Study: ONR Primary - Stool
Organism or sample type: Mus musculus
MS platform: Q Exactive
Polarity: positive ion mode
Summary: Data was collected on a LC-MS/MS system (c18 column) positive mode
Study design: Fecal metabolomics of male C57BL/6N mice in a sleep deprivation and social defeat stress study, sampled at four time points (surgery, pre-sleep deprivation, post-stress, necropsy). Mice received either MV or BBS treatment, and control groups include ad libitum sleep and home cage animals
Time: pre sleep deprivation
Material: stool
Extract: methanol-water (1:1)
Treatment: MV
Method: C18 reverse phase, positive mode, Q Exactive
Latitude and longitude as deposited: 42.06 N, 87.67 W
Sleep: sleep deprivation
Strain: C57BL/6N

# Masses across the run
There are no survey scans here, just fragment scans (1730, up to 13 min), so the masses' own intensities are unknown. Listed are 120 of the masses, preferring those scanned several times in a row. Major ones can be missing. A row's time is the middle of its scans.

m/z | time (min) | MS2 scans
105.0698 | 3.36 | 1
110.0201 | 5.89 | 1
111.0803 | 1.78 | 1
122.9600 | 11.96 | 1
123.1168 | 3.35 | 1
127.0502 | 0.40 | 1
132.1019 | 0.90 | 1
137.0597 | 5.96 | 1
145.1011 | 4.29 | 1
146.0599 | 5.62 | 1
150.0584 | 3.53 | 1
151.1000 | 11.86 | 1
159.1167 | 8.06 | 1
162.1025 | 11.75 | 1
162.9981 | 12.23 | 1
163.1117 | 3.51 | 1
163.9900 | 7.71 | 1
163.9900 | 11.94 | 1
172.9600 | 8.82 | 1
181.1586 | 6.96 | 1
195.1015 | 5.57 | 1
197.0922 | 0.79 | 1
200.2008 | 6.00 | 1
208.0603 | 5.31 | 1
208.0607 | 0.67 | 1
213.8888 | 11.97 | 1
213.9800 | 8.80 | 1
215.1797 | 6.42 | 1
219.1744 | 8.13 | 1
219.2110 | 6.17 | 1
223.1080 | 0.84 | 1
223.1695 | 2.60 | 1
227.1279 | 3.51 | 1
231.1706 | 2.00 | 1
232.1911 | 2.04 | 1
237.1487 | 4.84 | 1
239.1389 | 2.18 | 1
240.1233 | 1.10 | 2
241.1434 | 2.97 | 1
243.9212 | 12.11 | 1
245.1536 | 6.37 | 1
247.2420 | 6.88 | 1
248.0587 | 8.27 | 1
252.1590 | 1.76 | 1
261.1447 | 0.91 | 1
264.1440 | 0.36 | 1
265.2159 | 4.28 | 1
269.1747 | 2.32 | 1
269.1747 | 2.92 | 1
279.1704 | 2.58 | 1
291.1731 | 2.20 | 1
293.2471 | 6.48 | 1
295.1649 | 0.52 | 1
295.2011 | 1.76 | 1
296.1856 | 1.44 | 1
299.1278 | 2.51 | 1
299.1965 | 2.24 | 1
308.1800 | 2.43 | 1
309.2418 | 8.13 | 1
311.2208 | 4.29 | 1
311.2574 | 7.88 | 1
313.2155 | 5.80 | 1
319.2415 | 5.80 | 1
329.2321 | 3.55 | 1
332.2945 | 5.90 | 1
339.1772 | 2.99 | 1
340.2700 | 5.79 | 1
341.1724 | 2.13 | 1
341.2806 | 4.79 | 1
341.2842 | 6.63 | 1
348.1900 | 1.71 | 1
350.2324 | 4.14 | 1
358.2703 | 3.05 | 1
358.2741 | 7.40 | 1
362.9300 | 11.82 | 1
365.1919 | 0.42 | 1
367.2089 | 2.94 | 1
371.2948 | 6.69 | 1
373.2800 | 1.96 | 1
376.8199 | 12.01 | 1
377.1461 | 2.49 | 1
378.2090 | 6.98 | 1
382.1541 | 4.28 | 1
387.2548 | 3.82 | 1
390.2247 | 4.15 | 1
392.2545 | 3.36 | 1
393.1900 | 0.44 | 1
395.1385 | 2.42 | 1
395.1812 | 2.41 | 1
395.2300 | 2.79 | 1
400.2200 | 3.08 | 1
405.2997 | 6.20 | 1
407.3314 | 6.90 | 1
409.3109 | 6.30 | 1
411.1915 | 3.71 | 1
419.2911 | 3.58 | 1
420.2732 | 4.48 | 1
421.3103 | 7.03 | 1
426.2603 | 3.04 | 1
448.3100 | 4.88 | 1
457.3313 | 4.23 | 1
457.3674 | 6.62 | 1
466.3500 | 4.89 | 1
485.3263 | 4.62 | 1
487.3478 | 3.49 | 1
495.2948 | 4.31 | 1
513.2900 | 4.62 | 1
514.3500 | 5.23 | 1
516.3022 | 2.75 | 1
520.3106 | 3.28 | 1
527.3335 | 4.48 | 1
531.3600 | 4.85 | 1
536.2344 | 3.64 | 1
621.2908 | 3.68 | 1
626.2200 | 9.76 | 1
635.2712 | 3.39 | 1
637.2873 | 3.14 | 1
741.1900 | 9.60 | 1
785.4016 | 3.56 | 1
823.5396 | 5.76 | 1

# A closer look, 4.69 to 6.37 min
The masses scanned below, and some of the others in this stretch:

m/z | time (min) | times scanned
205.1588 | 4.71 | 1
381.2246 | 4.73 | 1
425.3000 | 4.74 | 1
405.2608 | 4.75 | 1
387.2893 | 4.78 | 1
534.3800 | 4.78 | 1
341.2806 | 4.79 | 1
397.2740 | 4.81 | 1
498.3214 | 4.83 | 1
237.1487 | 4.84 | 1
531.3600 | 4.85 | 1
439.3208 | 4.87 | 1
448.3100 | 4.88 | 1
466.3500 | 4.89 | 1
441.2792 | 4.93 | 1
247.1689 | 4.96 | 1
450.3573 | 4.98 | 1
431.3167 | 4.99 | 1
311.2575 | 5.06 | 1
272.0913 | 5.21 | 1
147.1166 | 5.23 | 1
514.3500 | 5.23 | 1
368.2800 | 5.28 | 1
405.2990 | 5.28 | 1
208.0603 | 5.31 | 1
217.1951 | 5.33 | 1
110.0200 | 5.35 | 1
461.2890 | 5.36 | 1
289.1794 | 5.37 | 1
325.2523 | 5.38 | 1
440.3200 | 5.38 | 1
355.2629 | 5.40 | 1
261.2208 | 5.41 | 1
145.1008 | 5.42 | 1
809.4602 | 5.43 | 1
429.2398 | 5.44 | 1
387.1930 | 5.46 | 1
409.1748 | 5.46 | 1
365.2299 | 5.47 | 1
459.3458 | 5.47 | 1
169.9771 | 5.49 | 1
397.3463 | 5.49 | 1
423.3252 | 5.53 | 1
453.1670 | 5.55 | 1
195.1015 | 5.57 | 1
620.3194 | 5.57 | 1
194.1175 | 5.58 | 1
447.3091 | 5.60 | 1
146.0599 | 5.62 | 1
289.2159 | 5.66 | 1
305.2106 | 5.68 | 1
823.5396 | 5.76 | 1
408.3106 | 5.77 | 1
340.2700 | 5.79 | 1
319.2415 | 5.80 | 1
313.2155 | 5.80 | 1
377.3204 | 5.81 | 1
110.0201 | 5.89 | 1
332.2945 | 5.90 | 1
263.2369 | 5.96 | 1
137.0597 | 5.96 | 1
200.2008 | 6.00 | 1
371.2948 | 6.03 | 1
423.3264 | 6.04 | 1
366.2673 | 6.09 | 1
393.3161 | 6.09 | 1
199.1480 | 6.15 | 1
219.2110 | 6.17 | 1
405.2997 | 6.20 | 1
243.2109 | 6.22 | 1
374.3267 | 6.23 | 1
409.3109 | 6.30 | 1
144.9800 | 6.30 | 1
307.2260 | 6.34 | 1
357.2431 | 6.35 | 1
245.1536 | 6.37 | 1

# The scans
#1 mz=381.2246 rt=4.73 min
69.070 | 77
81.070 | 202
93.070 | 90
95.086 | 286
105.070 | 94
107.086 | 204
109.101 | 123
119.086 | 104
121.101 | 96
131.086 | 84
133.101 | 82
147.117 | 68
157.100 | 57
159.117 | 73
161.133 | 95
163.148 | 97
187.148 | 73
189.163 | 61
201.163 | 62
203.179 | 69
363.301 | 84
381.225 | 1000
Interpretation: The ion is C19H34NaO6+. This ion alone may not settle the call. (p = 0.94).
Annotated peaks:
  381.225 C19H34NaO6+ (precursor)
  203.179 C15H23+
  201.163 C15H21+
  189.163 C14H21+
  187.148 C14H19+
  163.148 C12H19+
  161.133 C12H17+
  159.117 C12H15+
  147.117 C11H15+
  133.101 C10H13+
  131.086 C10H11+
  121.101 C9H13+
  119.086 C9H11+
  109.101 C8H13+
  107.086 C8H11+
  105.070 C8H9+
  95.086 C7H11+
  93.070 C7H9+
  81.070 C6H9+
  69.070 C5H9+

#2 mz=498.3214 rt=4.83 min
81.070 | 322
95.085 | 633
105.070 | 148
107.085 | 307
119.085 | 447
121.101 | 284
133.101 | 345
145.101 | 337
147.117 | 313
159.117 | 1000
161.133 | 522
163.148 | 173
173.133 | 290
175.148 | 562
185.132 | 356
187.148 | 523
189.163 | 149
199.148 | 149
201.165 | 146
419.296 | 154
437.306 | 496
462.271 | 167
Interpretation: Tentative formulas, best first: C30H44NO5+ 0.80. Under C30H44NO5+: peaks explained: 437.306 C29H41O3+, 419.296 C29H39O2+, 201.165 C15H21+, 199.148 C15H19+, 189.163 C14H21+, 187.148 C14H19+, 185.132 C14H17+, 175.148 C13H19+, 173.133 C13H17+, 163.148 C12H19+, 161.133 C12H17+, 159.117 C12H15+, 147.117 C11H15+, 145.101 C11H13+, 133.101 C10H13+, 121.101 C9H13+, 119.085 C9H11+, 107.085 C8H11+, 105.070 C8H9+, 95.085 C7H11+, 81.070 C6H9+. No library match.

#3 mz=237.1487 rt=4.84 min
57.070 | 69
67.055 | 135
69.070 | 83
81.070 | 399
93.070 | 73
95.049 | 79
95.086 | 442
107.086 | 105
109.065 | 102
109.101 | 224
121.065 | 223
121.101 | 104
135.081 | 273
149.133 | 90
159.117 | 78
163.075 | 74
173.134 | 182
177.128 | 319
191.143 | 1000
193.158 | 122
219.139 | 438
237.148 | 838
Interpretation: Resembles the [M+H-H2O]+ spectrum of 5-(6-Methyl-6-hydroxyheptyl)furan-2(5H)-one (CC(C)(O)CCCCCC1C=CC(=O)O1, m/z 195.1380); the precursor differs by +C2H2O. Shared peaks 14, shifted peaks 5. Ion formula C14H21O3+. The link is tentative.
Annotated peaks:
  237.148 C14H21O3+ (precursor)
  219.139 C14H19O2+
  191.143 C13H19O+
  177.128 C12H17O+
  163.075 C10H11O2+
  159.117 C12H15+
  149.133 C11H17+
  135.081 C9H11O+
  121.101 C9H13+
  121.065 C8H9O+
  109.101 C8H13+
  109.065 C7H9O+
  107.086 C8H11+
  95.086 C7H11+
  95.049 C6H7O+
  93.070 C7H9+
  81.070 C6H9+
  69.070 C5H9+
  67.055 C5H7+
  57.070 C4H9+

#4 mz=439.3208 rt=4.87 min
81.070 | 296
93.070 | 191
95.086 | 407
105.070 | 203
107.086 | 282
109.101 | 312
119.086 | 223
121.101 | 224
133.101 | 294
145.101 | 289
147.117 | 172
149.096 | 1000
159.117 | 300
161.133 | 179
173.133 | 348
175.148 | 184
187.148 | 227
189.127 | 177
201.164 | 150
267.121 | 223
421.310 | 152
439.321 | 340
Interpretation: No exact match. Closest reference: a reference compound, CC1(C(=O)O)CCC2(C)CCC3(C)C(=C2C1)CC(=O)C1C2(C)CCC(=O)C(C)(C)C2CCC13C ([M+H]+ 469.3312), shifted by -30.0106 (-CH2O). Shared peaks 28, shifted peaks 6. Ion C29H43O3+, neutral C29H42O3. The formula is firmer than the structure.
Annotated peaks:
  439.321 C29H43O3+ (precursor)
  421.310 C29H41O2+
  187.148 C14H19+
  175.148 C13H19+
  173.133 C13H17+
  161.133 C12H17+
  159.117 C12H15+
  149.096 C10H13O+
  147.117 C11H15+
  145.101 C11H13+
  133.101 C10H13+
  121.101 C9H13+
  119.086 C9H11+
  109.101 C8H13+
  107.086 C8H11+
  105.070 C8H9+
  95.086 C7H11+
  93.070 C7H9+
  81.070 C6H9+

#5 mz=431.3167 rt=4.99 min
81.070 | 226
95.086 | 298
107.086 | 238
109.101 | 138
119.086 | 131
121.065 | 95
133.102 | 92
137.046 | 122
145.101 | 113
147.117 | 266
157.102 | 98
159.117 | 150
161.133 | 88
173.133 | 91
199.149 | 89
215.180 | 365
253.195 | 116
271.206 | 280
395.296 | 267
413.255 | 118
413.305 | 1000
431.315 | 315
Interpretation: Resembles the [M+H-2H2O]+ spectrum of Muricholic acid (CC(CCC(=O)O)C1CCC2C3C(O)C(O)C4CC(O)CCC4(C)C3CCC12C, m/z 373.2737); the precursor differs by +C3H6O. (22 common, 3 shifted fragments) That gives C27H43O4+. The link is tentative.
Annotated peaks:
  431.315 C27H43O4+ (precursor)
  413.305 C27H41O3+
  395.296 C27H39O2+
  271.206 C19H27O+
  215.180 C16H23+
  199.149 C15H19+
  173.133 C13H17+
  161.133 C12H17+
  159.117 C12H15+
  157.102 C12H13+
  147.117 C11H15+
  145.101 C11H13+
  133.102 C10H13+
  119.086 C9H11+
  109.101 C8H13+
  107.086 C8H11+
  95.086 C7H11+
  81.070 C6H9+

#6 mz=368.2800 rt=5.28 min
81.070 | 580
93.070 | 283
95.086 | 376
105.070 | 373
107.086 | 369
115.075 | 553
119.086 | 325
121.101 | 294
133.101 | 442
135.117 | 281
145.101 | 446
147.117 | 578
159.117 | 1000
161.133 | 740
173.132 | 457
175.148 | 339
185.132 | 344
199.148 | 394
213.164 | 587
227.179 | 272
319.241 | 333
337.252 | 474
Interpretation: Tentatively Tetrahydrocorticosterone, CC12CC(O)C3C(CCC4CC(O)CCC43C)C1CCC2C(=O)CO (C21H34O4, [M+NH4]+). (p = 0.53).
Chance of each structure for C21H34O4 [M+NH4]+:
  Tetrahydrocorticosterone, CC12CC(O)C3C(CCC4CC(O)CCC43C)C1CCC2C(=O)CO, p=53%
  COC(=O)C1CCC2C3CCC4CC(O)CCC4(C)C3C(O)CC12C, p=4%
  COC(=O)C1CC(O)C2C3CCC4CC(O)CCC4(C)C3CCC12C, p=4%
  other, p=39%
Annotated peaks:
  199.148 C15H19+
  185.132 C14H17+
  175.148 C13H19+
  173.132 C13H17+
  161.133 C12H17+
  159.117 C12H15+
  147.117 C11H15+
  145.101 C11H13+
  135.117 C10H15+
  133.101 C10H13+
  121.101 C9H13+
  119.086 C9H11+
  115.075 C6H11O2+
  107.086 C8H11+
  105.070 C8H9+
  95.086 C7H11+
  93.070 C7H9+
  81.070 C6H9+

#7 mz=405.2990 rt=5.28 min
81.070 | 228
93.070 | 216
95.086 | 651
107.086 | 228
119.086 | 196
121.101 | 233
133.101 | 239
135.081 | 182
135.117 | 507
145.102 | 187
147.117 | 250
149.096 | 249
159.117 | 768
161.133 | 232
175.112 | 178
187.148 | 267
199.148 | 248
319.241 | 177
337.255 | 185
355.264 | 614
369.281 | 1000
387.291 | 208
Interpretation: C25H40O4, [M+H]+: COC(=O)CCC(C)C1CCC2C3CC(=O)C4CC(O)CCC4(C)C3CCC12C or an isomer (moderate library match).
Annotated peaks:
  387.291 C25H39O3+
  369.281 C25H37O2+
  355.264 C24H35O2+
  199.148 C15H19+
  187.148 C14H19+
  175.112 C12H15O+
  161.133 C12H17+
  159.117 C12H15+
  147.117 C11H15+
  145.102 C11H13+
  135.117 C10H15+
  135.081 C9H11O+
  133.101 C10H13+
  121.101 C9H13+
  119.086 C9H11+
  107.086 C8H11+
  95.086 C7H11+
  93.070 C7H9+
  81.070 C6H9+

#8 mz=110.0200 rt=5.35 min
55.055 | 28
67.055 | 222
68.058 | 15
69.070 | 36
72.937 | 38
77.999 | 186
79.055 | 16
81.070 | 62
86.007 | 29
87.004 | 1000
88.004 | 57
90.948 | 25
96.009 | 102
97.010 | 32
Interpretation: Formula: undetermined. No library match.

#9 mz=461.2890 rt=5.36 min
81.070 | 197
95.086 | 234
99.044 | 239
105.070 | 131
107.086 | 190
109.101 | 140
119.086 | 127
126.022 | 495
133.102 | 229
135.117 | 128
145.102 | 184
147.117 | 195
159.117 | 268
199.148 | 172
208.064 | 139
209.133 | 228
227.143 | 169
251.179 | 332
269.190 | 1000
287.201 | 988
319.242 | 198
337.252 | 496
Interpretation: Ion C27H41O6+, likely [M+H]+ of C27H40O6; structure open. (p = 0.87).
Annotated peaks:
  337.252 C24H33O+
  319.242 C24H31+
  287.201 C19H27O2+
  269.190 C19H25O+
  251.179 C19H23+
  227.143 C16H19O+
  209.133 C16H17+
  199.148 C15H19+
  159.117 C12H15+
  147.117 C11H15+
  145.102 C11H13+
  135.117 C10H15+
  133.102 C10H13+
  119.086 C9H11+
  109.101 C8H13+
  107.086 C8H11+
  105.070 C8H9+
  99.044 C5H7O2+
  95.086 C7H11+
  81.070 C6H9+

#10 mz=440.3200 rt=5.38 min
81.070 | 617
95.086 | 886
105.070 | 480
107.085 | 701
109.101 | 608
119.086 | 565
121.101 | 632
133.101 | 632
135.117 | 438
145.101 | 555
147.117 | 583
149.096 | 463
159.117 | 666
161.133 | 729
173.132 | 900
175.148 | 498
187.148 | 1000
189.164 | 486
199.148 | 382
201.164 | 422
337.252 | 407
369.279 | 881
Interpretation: Fragments with one fitting formula: 173.132 C13H17+, 161.133 C12H17+, 159.117 C12H15+, 147.117 C11H15+, 145.101 C11H13+, 135.117 C10H15+, 133.101 C10H13+, 121.101 C9H13+, 119.086 C9H11+, 109.101 C8H13+, 107.085 C8H11+, 105.070 C8H9+, 95.086 C7H11+, 81.070 C6H9+. Tentative formulas, best first: C25H46NO3S+ 0.35; C21H46NO8+ 0.11. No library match.

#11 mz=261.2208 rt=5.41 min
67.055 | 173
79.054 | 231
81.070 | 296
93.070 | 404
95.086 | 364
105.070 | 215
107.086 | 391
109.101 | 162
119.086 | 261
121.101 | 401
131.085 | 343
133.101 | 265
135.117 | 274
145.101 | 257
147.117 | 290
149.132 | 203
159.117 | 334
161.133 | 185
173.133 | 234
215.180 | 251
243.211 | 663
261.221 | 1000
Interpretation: Tentatively the lipid FA 18:3 (C18H30O2, [M+H-H2O]+). (p = 0.53).
Annotated peaks:
  261.221 C18H29O+ (precursor)
  243.211 C18H27+
  215.180 C16H23+
  173.133 C13H17+
  161.133 C12H17+
  159.117 C12H15+
  149.132 C11H17+
  147.117 C11H15+
  145.101 C11H13+
  135.117 C10H15+
  133.101 C10H13+
  131.085 C10H11+
  121.101 C9H13+
  119.086 C9H11+
  109.101 C8H13+
  107.086 C8H11+
  105.070 C8H9+
  95.086 C7H11+
  93.070 C7H9+
  81.070 C6H9+
  79.054 C6H7+
  67.055 C5H7+

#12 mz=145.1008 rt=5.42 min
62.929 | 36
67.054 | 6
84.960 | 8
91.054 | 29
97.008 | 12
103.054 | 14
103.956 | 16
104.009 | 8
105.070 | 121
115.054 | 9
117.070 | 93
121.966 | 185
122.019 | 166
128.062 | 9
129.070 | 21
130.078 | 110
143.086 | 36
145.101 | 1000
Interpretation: Tentative composition C11H13+. May be an in-source fragment.

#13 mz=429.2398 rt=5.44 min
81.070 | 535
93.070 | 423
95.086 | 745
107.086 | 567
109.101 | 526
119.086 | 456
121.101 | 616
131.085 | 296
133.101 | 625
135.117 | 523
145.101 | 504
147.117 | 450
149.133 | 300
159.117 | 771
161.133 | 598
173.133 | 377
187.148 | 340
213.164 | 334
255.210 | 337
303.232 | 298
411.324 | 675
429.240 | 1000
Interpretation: Ion C24H38KO4+, likely [M+K]+ of C24H38O4; structure open. This ion alone may not settle the call. (p = 0.72).
Annotated peaks:
  429.240 C24H38KO4+ (precursor)
  303.232 C20H31O2+
  255.210 C19H27+
  213.164 C16H21+
  187.148 C14H19+
  173.133 C13H17+
  161.133 C12H17+
  159.117 C12H15+
  149.133 C11H17+
  147.117 C11H15+
  145.101 C11H13+
  135.117 C10H15+
  133.101 C10H13+
  131.085 C10H11+
  121.101 C9H13+
  119.086 C9H11+
  109.101 C8H13+
  107.086 C8H11+
  95.086 C7H11+
  93.070 C7H9+
  81.070 C6H9+

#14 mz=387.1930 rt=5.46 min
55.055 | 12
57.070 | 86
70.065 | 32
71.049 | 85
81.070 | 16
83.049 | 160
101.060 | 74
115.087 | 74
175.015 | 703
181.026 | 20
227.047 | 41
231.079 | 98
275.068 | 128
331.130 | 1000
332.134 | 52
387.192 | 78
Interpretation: Tentative composition C21H27N2O5+. (p = 0.75).
Annotated peaks:
  387.192 C21H27N2O5+ (precursor)
  331.130 C17H19N2O5+
  275.068 C13H11N2O5+
  115.087 C5H11N2O+
  101.060 C5H9O2+
  83.049 C5H7O+
  71.049 C4H7O+
  57.070 C4H9+

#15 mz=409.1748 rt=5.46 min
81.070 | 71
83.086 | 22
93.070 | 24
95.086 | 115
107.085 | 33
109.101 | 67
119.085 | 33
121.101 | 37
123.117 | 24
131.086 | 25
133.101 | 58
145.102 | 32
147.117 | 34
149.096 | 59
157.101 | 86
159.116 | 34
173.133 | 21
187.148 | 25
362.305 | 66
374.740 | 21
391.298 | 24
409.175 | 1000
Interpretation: Tentative composition C21H26N2NaO5+. This ion alone may not settle the call. (p = 0.72).
Annotated peaks:
  409.175 C21H26N2NaO5+ (precursor)
  187.148 C14H19+
  173.133 C13H17+
  159.116 C12H15+
  157.101 C12H13+
  149.096 C10H13O+
  147.117 C11H15+
  145.102 C11H13+
  133.101 C10H13+
  131.086 C10H11+
  123.117 C9H15+
  121.101 C9H13+
  119.085 C9H11+
  109.101 C8H13+
  107.085 C8H11+
  95.086 C7H11+
  93.070 C7H9+
  83.086 C6H11+
  81.070 C6H9+

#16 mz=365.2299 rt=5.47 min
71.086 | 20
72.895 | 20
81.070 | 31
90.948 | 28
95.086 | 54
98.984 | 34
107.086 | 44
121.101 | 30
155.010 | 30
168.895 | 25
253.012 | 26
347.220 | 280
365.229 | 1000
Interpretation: Tentative composition C19H34NaO5+. (p = 0.60).
Annotated peaks:
  365.229 C19H34NaO5+ (precursor)
  347.220 C19H32NaO4+
  121.101 C9H13+
  107.086 C8H11+
  95.086 C7H11+
  81.070 C6H9+
  71.086 C5H11+

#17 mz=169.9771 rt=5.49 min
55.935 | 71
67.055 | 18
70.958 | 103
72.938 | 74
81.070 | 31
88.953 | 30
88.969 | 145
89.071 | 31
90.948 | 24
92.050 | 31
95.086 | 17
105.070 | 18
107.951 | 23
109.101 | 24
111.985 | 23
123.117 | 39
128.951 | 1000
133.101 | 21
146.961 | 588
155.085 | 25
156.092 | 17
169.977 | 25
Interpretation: Likely inorganic or metal-containing ion. (p = 0.80)

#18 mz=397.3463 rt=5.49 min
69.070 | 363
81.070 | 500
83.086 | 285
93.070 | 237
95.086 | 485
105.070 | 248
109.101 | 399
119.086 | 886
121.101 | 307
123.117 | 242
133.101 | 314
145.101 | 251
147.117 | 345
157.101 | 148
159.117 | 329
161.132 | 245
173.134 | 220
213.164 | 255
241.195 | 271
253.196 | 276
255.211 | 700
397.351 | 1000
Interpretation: C28H44O, [M+H]+: ergocalciferol or an isomer (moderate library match). C=C1CCC(O)CC1=CC=C1CCCC2(C)C1CCC2C(C)C=CC(C)C(C)C.
Annotated peaks:
  397.351 C28H45O+ (precursor)
  253.196 C19H25+
  213.164 C16H21+
  161.132 C12H17+
  159.117 C12H15+
  157.101 C12H13+
  147.117 C11H15+
  145.101 C11H13+
  133.101 C10H13+
  123.117 C9H15+
  121.101 C9H13+
  119.086 C9H11+
  109.101 C8H13+
  105.070 C8H9+
  95.086 C7H11+
  93.070 C7H9+
  83.086 C6H11+
  81.070 C6H9+
  69.070 C5H9+

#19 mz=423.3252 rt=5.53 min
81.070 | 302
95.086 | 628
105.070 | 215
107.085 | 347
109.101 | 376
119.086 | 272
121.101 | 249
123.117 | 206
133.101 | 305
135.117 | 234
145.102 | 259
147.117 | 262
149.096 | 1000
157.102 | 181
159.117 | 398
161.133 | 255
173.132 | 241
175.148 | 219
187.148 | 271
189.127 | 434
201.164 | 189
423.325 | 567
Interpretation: The ion is C29H43O2+. This scan alone may not settle the call. (p = 0.98).
Annotated peaks:
  423.325 C29H43O2+ (precursor)
  201.164 C15H21+
  189.127 C13H17O+
  187.148 C14H19+
  175.148 C13H19+
  173.132 C13H17+
  161.133 C12H17+
  159.117 C12H15+
  157.102 C12H13+
  149.096 C10H13O+
  147.117 C11H15+
  145.102 C11H13+
  135.117 C10H15+
  133.101 C10H13+
  123.117 C9H15+
  121.101 C9H13+
  119.086 C9H11+
  109.101 C8H13+
  107.085 C8H11+
  105.070 C8H9+
  95.086 C7H11+
  81.070 C6H9+

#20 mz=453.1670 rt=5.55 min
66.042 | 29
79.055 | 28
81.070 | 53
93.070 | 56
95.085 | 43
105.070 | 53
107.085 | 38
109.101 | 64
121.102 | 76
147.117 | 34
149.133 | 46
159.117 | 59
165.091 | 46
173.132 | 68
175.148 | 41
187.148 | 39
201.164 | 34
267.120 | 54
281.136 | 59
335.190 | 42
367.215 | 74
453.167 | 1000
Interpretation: Tentative composition C24H30KO6+. This scan alone may not settle the call. (p = 0.81).
Annotated peaks:
  453.167 C24H30KO6+ (precursor)
  201.164 C15H21+
  187.148 C14H19+
  175.148 C13H19+
  173.132 C13H17+
  165.091 C10H13O2+
  159.117 C12H15+
  149.133 C11H17+
  147.117 C11H15+
  121.102 C9H13+
  109.101 C8H13+
  107.085 C8H11+
  105.070 C8H9+
  95.085 C7H11+
  93.070 C7H9+
  81.070 C6H9+
  79.055 C6H7+

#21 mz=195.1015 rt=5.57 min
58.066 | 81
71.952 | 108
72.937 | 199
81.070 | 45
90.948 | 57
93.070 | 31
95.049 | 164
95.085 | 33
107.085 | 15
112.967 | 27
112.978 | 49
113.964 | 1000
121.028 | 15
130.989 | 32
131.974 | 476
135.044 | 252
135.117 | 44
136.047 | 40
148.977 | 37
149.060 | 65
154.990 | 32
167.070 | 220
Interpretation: Ion C11H15O3+, likely [M+H]+ of C11H14O3; structure open. Some main peaks are unassigned, so the spectrum may be mixed.

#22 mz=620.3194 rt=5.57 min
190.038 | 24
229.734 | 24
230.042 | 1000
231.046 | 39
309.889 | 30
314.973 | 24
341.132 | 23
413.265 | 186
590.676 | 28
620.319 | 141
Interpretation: Tentative composition C29H51NO11P+. This ion alone may not settle the call. (p = 0.63).
Annotated peaks:
  620.319 C29H51NO11P+ (precursor)
  413.265 C19H42O7P+
  230.042 C5H13NO7P+

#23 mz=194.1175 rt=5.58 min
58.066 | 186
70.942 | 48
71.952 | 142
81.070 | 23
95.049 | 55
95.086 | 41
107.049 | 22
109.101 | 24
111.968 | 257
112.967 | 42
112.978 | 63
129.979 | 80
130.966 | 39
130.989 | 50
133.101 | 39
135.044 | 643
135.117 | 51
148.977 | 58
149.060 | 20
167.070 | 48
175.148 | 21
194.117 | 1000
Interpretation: Ion C11H16NO2+, likely [M]+ of C11H16NO2; structure open. (p = 0.78).
Chance of each structure for C11H16NO2 [M]+:
  (4-carboxyphenyl)methyl-trimethylazanium, C[N+](C)(C)Cc1ccc(C(=O)O)cc1, p=48%
  (3-carboxyphenyl)methyl-trimethylazanium, C[N+](C)(C)Cc1cccc(C(=O)O)c1, p=3%
  other, p=49%
Annotated peaks:
  194.117 C11H16NO2+ (precursor)
  135.117 C10H15+
  135.044 C8H7O2+
  133.101 C10H13+
  95.086 C7H11+
  95.049 C6H7O+
  58.066 C3H8N+

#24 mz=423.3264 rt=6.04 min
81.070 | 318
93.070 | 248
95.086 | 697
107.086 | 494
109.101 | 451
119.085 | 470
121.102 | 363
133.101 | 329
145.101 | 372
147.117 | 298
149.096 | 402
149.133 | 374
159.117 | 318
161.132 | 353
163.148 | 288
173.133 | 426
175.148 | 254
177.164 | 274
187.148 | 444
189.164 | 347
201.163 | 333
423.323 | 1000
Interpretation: Level 3: related to the [M+H-H2O]+ ion of enoxolone, CC1(C(=O)O)CCC2(C)CCC3(C)C(=CC(=O)C4C5(C)CCC(O)C(C)(C)C5CCC43C)C2C1, with -CH2O (-30.0106 Da). 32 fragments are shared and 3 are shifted. Ion formula C29H43O2+. Treat the relationship as a lead only.
Annotated peaks:
  423.323 C29H43O2+ (precursor)
  201.163 C15H21+
  189.164 C14H21+
  187.148 C14H19+
  175.148 C13H19+
  173.133 C13H17+
  163.148 C12H19+
  161.132 C12H17+
  159.117 C12H15+
  149.133 C11H17+
  149.096 C10H13O+
  147.117 C11H15+
  145.101 C11H13+
  133.101 C10H13+
  121.102 C9H13+
  119.085 C9H11+
  109.101 C8H13+
  107.086 C8H11+
  95.086 C7H11+
  93.070 C7H9+
  81.070 C6H9+

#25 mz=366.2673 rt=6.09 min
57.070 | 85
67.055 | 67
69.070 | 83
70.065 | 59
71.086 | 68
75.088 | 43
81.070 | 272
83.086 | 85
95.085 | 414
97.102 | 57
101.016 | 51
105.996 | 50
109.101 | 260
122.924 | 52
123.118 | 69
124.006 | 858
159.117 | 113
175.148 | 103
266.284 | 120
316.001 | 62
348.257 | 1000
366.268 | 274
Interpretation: Ion C18H40NO4S+, likely [M+H]+ of C18H39NO4S; structure open. (p = 0.97).
Chance of each structure for C18H39NO4S [M+H]+:
  2-amino-3-hydroxy-octadecane-1-sulfonate, CCCCCCCCCCCCCCCC(O)C(N)CS(=O)(=O)O, p=49%
  other, p=51%
Annotated peaks:
  366.268 C18H40NO4S+ (precursor)
  348.257 C18H38NO3S+
  266.284 C18H36N+
  175.148 C13H19+
  159.117 C12H15+
  124.006 C2H6NO3S+
  123.118 C9H15+
  109.101 C8H13+
  105.996 C2H4NO2S+
  97.102 C7H13+
  95.085 C7H11+
  83.086 C6H11+
  81.070 C6H9+
  71.086 C5H11+
  70.065 C4H8N+
  69.070 C5H9+
  67.055 C5H7+
  57.070 C4H9+

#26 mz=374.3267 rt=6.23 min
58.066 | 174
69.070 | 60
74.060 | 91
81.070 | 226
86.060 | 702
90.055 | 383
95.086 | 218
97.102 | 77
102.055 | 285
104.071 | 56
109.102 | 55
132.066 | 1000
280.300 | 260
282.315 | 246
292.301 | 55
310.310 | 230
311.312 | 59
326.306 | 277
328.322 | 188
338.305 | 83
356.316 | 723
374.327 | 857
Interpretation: Ion C21H44NO4+, likely [M+H]+ of C21H43NO4; structure open. (p = 0.99).
Chance of each structure for C21H43NO4 [M+H]+:
  CCCCCCCCCCCCCCCC(O)C(CO)NC(C)C(=O)O (in silico), p=20%
  other, p=80%
Annotated peaks:
  374.327 C21H44NO4+ (precursor)
  356.316 C21H42NO3+
  338.305 C21H40NO2+
  328.322 C20H42NO2+
  326.306 C20H40NO2+
  310.310 C20H40NO+
  292.301 C20H38N+
  282.315 C19H40N+
  280.300 C19H38N+
  132.066 C5H10NO3+
  109.102 C8H13+
  104.071 C4H10NO2+
  102.055 C4H8NO2+
  97.102 C7H13+
  95.086 C7H11+
  90.055 C3H8NO2+
  86.060 C4H8NO+
  81.070 C6H9+
  74.060 C3H8NO+
  69.070 C5H9+
  58.066 C3H8N+

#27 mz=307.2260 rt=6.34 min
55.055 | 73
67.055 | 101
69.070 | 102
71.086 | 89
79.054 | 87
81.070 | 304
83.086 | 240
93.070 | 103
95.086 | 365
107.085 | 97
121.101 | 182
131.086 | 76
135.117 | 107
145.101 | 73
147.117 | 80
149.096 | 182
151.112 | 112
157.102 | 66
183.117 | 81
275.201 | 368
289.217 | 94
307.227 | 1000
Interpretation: Level 3: related to FA 20:4, with +O -CH2 (+1.9793 Da). (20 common, 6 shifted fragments) So [M+H]+ of C19H30O3. The formula is firmer than the structure.
Annotated peaks:
  307.227 C19H31O3+ (precursor)
  289.217 C19H29O2+
  157.102 C12H13+
  151.112 C10H15O+
  149.096 C10H13O+
  147.117 C11H15+
  145.101 C11H13+
  135.117 C10H15+
  131.086 C10H11+
  121.101 C9H13+
  107.085 C8H11+
  95.086 C7H11+
  93.070 C7H9+
  83.086 C6H11+
  81.070 C6H9+
  79.054 C6H7+
  71.086 C5H11+
  69.070 C5H9+
  67.055 C5H7+
  55.055 C4H7+

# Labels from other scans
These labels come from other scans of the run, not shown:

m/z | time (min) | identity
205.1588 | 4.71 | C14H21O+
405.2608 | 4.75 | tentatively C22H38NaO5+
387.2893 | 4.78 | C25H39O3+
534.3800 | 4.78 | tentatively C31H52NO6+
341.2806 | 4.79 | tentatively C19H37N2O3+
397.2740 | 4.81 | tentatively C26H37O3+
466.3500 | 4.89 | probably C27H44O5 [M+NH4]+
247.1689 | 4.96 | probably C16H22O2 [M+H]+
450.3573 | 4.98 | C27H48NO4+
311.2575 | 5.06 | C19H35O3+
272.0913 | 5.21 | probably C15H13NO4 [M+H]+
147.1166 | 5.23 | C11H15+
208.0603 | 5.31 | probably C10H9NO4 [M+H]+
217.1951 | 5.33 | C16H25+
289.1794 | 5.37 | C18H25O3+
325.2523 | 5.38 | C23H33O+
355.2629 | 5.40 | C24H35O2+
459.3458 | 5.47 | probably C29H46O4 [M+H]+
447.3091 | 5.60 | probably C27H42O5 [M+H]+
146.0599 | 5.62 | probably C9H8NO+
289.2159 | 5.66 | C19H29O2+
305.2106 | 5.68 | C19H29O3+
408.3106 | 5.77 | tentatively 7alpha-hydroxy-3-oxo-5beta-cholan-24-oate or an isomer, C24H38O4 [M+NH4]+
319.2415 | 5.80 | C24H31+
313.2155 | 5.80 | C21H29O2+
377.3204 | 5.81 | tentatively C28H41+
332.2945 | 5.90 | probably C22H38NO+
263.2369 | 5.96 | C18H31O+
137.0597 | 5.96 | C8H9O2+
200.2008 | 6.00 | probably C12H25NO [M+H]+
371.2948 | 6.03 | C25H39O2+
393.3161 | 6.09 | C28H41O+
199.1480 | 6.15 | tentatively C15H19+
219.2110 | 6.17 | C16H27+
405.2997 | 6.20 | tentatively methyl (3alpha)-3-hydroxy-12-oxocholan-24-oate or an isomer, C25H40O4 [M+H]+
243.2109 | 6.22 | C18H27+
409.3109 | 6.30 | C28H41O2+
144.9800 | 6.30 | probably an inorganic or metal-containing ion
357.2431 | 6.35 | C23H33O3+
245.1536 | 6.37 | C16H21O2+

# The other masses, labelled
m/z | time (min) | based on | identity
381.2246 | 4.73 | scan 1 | probably C19H34NaO6+
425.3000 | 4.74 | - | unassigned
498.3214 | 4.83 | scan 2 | unassigned
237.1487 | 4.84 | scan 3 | C14H21O3+
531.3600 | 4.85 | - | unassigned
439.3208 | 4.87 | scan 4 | probably C29H42O3 [M+H]+
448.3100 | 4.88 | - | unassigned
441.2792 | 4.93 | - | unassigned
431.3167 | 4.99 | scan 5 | C27H43O4+
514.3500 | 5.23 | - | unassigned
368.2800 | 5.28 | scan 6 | tentatively Tetrahydrocorticosterone, C21H34O4 [M+NH4]+
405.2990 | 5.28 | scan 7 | tentatively COC(=O)CCC(C)C1CCC2C3CC(=O)C4CC(O)CCC4(C)C3CCC12C or an isomer, C25H40O4 [M+H]+
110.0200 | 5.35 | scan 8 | unassigned
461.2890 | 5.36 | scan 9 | probably C27H40O6 [M+H]+
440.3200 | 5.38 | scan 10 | unassigned
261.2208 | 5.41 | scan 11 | tentatively FA 18:3, C18H30O2 [M+H-H2O]+
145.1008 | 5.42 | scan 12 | tentatively C11H13+
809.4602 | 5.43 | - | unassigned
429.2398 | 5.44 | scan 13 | probably C24H38O4 [M+K]+
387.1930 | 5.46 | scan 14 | tentatively C21H27N2O5+
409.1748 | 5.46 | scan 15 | tentatively C21H26N2NaO5+
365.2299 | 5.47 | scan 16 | tentatively C19H34NaO5+
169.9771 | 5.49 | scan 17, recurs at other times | probably an inorganic or metal-containing ion (perhaps background, or a peak's tail)
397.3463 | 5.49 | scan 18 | tentatively ergocalciferol or an isomer, C28H44O [M+H]+
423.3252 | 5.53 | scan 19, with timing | probably [M+H-2H2O]+ of the molecule that gives 459.3458 (C29H46O4)
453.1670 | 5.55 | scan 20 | tentatively C24H30KO6+
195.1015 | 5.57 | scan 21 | probably C11H14O3 [M+H]+ (the spectrum may be mixed)
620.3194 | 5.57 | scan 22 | tentatively C29H51NO11P+
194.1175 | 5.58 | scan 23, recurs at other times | probably C11H16NO2 [M]+ (perhaps background, or a peak's tail)
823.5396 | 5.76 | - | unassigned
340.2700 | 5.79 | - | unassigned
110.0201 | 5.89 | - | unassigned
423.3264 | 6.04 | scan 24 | C29H43O2+
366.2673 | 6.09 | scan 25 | probably C18H39NO4S [M+H]+
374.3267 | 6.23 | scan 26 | probably C21H43NO4 [M+H]+
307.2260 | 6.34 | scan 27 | probably C19H30O3 [M+H]+

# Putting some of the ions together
- At 5.47 min, 2 masses probably come from one molecule, C29H46O4: 459.3458 [M+H]+ and 423.3252 [M+H-2H2O]+.